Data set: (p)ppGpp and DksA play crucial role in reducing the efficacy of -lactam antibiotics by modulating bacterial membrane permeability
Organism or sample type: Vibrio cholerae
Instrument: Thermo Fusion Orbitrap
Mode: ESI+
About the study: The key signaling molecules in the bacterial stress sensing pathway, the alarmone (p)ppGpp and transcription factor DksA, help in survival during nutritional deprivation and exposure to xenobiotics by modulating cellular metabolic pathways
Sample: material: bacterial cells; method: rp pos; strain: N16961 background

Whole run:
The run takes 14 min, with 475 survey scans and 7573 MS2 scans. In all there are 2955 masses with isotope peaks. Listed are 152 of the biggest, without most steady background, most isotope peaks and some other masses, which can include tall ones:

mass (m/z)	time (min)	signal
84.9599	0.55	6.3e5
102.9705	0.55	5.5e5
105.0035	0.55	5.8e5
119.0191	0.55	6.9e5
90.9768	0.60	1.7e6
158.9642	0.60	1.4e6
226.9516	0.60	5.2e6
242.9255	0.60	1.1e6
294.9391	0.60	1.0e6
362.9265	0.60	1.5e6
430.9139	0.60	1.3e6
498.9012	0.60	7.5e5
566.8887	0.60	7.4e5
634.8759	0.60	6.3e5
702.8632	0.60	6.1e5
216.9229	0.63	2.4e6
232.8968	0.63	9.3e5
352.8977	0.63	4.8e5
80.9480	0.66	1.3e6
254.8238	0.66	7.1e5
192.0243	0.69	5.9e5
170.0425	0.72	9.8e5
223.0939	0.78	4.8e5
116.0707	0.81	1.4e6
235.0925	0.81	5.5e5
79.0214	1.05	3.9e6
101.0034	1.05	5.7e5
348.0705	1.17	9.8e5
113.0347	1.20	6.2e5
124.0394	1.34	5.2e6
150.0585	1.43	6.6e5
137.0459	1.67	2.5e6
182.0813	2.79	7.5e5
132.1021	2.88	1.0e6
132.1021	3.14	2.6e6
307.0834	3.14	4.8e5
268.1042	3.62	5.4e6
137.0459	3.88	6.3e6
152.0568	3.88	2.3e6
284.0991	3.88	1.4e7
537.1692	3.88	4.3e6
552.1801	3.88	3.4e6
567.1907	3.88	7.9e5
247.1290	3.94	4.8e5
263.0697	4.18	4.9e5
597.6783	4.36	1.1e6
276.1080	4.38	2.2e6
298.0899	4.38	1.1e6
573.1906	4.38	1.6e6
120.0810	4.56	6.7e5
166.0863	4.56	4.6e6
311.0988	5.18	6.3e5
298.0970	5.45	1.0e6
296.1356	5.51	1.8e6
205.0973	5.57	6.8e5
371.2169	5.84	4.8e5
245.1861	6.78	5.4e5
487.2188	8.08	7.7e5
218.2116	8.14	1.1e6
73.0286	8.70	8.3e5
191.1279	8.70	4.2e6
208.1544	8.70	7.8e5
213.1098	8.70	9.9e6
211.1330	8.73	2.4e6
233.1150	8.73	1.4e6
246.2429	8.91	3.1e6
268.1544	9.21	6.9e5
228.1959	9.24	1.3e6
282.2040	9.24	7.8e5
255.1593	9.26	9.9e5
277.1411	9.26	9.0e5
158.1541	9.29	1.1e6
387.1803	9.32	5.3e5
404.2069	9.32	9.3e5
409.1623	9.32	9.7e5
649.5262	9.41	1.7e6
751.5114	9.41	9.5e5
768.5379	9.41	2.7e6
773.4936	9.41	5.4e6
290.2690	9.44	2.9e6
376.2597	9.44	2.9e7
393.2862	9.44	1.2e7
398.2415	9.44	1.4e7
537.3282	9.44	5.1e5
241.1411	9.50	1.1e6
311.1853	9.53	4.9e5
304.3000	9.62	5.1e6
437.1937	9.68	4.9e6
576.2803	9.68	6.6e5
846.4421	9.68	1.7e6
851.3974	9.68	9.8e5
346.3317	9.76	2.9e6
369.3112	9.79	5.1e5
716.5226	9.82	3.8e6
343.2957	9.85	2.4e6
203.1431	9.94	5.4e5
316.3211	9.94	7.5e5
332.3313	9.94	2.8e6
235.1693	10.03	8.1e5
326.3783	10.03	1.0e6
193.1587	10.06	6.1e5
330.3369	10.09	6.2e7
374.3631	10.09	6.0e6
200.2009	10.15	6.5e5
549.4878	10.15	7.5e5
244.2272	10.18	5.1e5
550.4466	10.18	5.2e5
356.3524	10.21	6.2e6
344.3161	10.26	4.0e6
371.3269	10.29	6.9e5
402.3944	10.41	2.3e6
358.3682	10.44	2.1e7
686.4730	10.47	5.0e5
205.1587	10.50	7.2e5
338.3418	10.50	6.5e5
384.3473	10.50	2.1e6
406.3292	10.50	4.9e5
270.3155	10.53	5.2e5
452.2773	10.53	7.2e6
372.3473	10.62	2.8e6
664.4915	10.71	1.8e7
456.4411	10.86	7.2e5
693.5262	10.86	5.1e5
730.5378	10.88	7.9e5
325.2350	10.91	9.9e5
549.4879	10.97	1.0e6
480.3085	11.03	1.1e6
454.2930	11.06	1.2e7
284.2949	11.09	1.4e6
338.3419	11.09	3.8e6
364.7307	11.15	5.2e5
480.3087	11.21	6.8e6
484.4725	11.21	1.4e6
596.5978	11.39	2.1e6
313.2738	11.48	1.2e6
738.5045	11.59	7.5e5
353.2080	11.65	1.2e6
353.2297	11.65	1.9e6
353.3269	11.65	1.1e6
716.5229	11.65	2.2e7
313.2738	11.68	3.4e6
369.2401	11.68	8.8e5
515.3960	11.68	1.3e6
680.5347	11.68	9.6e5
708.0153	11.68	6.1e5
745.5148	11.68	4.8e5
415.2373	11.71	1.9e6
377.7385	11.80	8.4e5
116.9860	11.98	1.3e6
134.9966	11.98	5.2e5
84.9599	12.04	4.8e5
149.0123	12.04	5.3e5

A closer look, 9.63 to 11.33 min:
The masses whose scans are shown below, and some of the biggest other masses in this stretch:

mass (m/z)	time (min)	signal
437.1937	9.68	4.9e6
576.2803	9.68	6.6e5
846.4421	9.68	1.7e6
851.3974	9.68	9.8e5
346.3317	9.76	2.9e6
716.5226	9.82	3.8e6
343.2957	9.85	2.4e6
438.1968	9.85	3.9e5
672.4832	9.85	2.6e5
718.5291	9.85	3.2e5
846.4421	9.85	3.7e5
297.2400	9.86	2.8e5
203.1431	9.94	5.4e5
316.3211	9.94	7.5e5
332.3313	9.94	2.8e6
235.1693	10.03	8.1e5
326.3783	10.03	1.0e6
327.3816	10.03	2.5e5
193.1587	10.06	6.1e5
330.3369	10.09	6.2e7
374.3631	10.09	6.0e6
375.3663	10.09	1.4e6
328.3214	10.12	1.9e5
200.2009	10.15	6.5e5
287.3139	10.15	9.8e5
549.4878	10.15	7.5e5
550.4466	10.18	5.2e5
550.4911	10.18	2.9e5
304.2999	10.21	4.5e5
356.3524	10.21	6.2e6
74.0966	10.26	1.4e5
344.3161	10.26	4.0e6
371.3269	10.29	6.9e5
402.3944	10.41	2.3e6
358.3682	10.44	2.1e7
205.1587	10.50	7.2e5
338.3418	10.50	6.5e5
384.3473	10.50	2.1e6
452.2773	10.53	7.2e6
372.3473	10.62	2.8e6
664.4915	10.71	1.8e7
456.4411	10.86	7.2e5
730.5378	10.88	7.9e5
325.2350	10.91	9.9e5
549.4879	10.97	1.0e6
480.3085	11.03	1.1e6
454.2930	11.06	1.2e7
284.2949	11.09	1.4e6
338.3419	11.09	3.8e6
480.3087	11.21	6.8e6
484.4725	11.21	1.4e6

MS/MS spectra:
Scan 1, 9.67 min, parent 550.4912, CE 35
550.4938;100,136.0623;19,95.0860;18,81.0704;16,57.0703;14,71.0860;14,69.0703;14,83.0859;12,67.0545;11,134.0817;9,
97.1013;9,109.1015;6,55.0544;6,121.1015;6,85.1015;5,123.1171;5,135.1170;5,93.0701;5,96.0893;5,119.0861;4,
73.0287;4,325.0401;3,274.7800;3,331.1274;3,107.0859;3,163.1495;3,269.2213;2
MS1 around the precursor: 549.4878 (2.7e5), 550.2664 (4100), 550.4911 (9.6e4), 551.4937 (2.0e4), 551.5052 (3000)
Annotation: Ion formula C35H65O4+; adduct and structure open. What was isolated is the M+1 isotope of that ion.

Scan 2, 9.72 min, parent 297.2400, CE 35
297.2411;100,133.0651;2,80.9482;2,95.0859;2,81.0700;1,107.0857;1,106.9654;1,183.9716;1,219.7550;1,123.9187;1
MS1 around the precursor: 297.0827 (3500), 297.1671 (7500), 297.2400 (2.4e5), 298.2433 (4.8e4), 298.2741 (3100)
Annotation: Ion formula C16H34NaO3+; adduct and structure open. Another ion of the same compound would help confirm this.

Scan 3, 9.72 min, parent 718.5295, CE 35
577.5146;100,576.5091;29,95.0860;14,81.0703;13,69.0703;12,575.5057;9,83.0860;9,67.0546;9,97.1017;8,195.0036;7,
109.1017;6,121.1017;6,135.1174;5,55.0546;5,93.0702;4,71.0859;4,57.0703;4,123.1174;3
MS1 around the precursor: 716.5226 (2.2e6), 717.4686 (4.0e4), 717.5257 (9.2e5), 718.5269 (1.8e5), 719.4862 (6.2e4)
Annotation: Precursor loses C2H8NO4P to 577.5146. Small ions: 95.0860 C7H11+, 83.0860 C6H11+, 81.0703 C6H9+, 69.0703 C5H9+, 67.0546 C5H7+. No confident formula. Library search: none.

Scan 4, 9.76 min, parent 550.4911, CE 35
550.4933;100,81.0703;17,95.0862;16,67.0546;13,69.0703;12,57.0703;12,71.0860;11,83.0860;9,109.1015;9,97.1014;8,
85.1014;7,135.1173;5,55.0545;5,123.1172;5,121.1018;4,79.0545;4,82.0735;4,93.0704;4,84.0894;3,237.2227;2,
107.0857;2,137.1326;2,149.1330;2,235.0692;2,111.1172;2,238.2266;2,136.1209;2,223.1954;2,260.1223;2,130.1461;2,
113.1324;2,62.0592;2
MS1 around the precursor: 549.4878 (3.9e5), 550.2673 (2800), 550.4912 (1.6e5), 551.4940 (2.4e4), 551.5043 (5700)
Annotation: Ion formula probably C35H65O4+.

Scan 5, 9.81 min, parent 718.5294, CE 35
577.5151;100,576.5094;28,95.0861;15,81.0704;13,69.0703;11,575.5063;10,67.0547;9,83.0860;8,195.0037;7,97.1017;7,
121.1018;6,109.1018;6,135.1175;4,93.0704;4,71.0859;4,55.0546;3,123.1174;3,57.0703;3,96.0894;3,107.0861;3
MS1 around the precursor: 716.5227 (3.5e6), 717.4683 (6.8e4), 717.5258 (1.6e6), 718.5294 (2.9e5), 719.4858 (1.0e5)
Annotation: Small ions: 95.0861 C7H11+, 83.0860 C6H11+, 81.0704 C6H9+, 69.0703 C5H9+, 67.0547 C5H7+. No confident formula. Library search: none.

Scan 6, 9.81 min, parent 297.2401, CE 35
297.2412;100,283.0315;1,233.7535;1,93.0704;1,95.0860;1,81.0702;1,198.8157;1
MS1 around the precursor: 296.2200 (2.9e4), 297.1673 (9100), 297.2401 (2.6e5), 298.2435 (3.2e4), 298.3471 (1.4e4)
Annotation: Ion formula C16H34NaO3+; adduct and structure open. Another ion of the same compound would help confirm this.

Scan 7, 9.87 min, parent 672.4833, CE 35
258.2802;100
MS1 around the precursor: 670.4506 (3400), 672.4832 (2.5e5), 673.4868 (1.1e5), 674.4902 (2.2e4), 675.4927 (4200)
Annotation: Level 4: C40H65NO7 | [M+H]+.

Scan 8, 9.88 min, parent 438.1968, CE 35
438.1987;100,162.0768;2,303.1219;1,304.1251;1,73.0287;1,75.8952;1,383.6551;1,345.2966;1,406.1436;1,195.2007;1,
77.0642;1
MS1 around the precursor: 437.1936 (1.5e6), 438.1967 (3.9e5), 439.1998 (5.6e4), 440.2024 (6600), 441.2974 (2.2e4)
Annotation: Ion formula C24H30NaO6+; adduct and structure open. What was isolated is the M+1 isotope of that ion.

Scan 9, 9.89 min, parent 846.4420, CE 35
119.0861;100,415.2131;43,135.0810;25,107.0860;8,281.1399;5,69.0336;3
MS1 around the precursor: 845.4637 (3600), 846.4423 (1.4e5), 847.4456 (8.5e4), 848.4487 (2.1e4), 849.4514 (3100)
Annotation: Ion formula probably C48H64NO12+. Another ion of the same compound would help confirm this.

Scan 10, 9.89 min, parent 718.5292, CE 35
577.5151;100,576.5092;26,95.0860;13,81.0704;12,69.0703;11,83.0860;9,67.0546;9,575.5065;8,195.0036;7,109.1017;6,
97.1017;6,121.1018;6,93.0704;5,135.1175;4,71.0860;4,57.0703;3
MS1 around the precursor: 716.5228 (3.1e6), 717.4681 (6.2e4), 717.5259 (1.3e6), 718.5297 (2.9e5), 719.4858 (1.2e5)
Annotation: Ion formula probably C39H75NO8P+. What was isolated is the M+2 isotope of that ion.

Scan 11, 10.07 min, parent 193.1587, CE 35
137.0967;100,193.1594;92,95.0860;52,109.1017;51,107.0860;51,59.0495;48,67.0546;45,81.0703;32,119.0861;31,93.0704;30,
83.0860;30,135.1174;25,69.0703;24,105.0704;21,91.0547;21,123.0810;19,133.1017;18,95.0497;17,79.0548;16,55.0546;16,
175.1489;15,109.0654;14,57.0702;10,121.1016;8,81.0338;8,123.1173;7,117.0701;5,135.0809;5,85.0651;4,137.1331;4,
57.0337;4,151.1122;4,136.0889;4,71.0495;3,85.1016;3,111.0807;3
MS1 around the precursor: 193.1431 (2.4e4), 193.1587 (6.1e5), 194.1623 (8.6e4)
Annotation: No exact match. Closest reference: 2-Methyl-6-methylidene-9-propan-2-yl-11-oxatricyclo[6.2.1.01,5]undecan-8-ol, C=C1CC2(O)OC3(CC2C(C)C)C(C)CCC13 ([M+H-H2O]+ 219.1743), shifted by -26.0157 (-C2H2). Ion formula C13H21O+. The scaffold is a hypothesis.

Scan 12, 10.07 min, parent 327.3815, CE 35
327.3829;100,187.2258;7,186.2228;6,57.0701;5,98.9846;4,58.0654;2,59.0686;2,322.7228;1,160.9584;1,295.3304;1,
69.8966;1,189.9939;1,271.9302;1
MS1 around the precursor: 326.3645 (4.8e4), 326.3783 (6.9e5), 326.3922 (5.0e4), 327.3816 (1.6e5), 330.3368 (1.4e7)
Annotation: Ion formula C22H48N+; adduct and structure open. What was isolated is the M+1 isotope of that ion. The spectrum may be mixed.

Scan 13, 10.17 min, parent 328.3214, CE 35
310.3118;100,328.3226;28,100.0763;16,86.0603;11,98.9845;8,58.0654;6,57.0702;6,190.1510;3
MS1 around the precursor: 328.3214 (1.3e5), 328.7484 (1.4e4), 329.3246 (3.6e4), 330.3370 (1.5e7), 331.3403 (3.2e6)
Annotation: Likely formula C20H41NO2 ([M+H]+, ion C20H42NO2+).

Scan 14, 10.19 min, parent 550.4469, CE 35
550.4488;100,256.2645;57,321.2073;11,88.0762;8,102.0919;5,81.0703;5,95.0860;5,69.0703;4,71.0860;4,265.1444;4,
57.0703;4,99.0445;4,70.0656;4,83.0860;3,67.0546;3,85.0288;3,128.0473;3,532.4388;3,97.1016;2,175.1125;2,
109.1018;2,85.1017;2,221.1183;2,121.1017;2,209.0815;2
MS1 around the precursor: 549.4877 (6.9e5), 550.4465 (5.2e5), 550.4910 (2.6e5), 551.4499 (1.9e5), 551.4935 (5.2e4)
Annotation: Ion formula probably C33H60NO5+.

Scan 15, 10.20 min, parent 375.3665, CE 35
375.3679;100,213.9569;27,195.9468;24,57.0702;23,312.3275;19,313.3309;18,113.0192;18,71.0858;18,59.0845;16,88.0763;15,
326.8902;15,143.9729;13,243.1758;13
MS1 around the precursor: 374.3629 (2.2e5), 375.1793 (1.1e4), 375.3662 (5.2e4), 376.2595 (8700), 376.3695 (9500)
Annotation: Ion formula C22H48NO3+; adduct and structure open. What was isolated is the M+1 isotope of that ion.

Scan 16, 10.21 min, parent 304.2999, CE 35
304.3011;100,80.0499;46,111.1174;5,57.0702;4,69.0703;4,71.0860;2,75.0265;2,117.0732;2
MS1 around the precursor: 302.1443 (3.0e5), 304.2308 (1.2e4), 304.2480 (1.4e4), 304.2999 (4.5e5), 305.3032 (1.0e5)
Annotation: Assigned product ions: 111.1174 C8H15+, 80.0499 C5H6N+, 69.0703 C5H9+, 57.0702 C4H9+. Ion formula C21H38N+; adduct and structure open. Likely class: Pyridines and derivatives.

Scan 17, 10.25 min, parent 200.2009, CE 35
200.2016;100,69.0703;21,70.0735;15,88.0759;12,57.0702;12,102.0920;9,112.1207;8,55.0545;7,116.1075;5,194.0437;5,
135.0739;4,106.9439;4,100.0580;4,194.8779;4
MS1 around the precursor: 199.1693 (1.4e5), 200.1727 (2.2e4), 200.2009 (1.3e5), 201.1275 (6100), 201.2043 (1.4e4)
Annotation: [M+H]+ of C12H25NO; probably Dodecanamide, CCCCCCCCCCCC(N)=O or a near isomer.

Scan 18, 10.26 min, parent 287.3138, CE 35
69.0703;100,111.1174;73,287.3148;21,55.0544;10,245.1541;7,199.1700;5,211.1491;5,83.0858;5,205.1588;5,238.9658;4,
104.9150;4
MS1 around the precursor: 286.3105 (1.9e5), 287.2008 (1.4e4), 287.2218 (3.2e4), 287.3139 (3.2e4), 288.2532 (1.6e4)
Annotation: Ion formula probably C18H40NO+. What was isolated is the M+1 isotope of that ion. The spectrum may be mixed.

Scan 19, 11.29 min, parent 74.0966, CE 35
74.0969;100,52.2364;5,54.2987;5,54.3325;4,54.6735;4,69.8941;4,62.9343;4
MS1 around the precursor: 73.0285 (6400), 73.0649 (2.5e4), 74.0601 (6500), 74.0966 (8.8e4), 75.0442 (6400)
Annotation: Ion formula probably C4H12N+. A better scan would help confirm this.

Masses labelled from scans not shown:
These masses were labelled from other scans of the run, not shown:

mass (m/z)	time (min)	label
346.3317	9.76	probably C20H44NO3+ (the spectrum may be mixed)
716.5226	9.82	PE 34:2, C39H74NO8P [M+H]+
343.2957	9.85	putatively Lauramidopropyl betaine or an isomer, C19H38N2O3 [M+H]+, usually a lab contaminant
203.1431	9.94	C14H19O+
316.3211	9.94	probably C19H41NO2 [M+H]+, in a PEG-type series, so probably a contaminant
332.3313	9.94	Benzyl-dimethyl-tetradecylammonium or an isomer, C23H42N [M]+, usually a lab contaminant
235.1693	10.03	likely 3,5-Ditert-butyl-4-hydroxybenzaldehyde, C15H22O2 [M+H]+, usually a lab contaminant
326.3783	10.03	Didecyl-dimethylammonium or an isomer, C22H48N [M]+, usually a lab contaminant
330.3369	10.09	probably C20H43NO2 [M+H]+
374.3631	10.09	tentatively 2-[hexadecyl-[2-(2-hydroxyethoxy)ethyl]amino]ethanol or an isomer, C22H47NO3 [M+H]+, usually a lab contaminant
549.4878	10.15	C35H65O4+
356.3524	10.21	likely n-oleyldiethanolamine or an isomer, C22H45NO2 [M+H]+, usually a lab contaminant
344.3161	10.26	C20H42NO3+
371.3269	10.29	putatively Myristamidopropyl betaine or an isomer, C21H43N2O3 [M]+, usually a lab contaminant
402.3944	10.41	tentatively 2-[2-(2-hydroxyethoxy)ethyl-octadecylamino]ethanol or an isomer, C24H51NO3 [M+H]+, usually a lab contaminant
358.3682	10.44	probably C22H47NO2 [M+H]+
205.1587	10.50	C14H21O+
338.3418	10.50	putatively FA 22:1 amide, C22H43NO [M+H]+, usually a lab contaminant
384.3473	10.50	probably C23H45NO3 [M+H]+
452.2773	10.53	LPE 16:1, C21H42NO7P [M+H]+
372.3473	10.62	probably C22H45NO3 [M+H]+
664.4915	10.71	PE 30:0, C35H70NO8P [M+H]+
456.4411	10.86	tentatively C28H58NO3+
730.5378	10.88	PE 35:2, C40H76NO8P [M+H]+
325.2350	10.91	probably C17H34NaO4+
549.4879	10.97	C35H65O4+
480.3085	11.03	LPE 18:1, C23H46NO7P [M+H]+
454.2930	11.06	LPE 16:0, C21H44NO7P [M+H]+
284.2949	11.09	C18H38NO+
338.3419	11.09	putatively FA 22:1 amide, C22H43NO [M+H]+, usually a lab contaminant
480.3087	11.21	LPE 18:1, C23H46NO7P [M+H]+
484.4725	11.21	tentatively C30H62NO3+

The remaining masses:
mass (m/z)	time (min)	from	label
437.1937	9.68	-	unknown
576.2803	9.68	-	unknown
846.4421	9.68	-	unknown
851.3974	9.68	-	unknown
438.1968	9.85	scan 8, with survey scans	probably an isotope peak of 437.1935
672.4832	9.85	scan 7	probably C40H65NO7 [M+H]+
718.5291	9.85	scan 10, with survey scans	probably an isotope peak of 716.5226
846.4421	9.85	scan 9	tentatively C48H64NO12+
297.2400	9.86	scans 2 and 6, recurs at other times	probably C16H34NaO3+ (perhaps background, or a peak's tail)
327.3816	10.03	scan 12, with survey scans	probably an isotope peak of 326.3783
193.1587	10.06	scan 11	C13H21O+
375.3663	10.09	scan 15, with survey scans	probably an isotope peak of 374.3631
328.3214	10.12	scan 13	probably C20H41NO2 [M+H]+
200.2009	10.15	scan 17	likely Dodecanamide or an isomer, C12H25NO [M+H]+, usually a lab contaminant
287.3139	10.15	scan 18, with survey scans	probably an isotope peak of 286.3106
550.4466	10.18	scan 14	tentatively C33H60NO5+
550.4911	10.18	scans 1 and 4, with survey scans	probably an isotope peak of 549.4878
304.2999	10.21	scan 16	C21H38N+
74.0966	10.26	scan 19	tentatively C4H12N+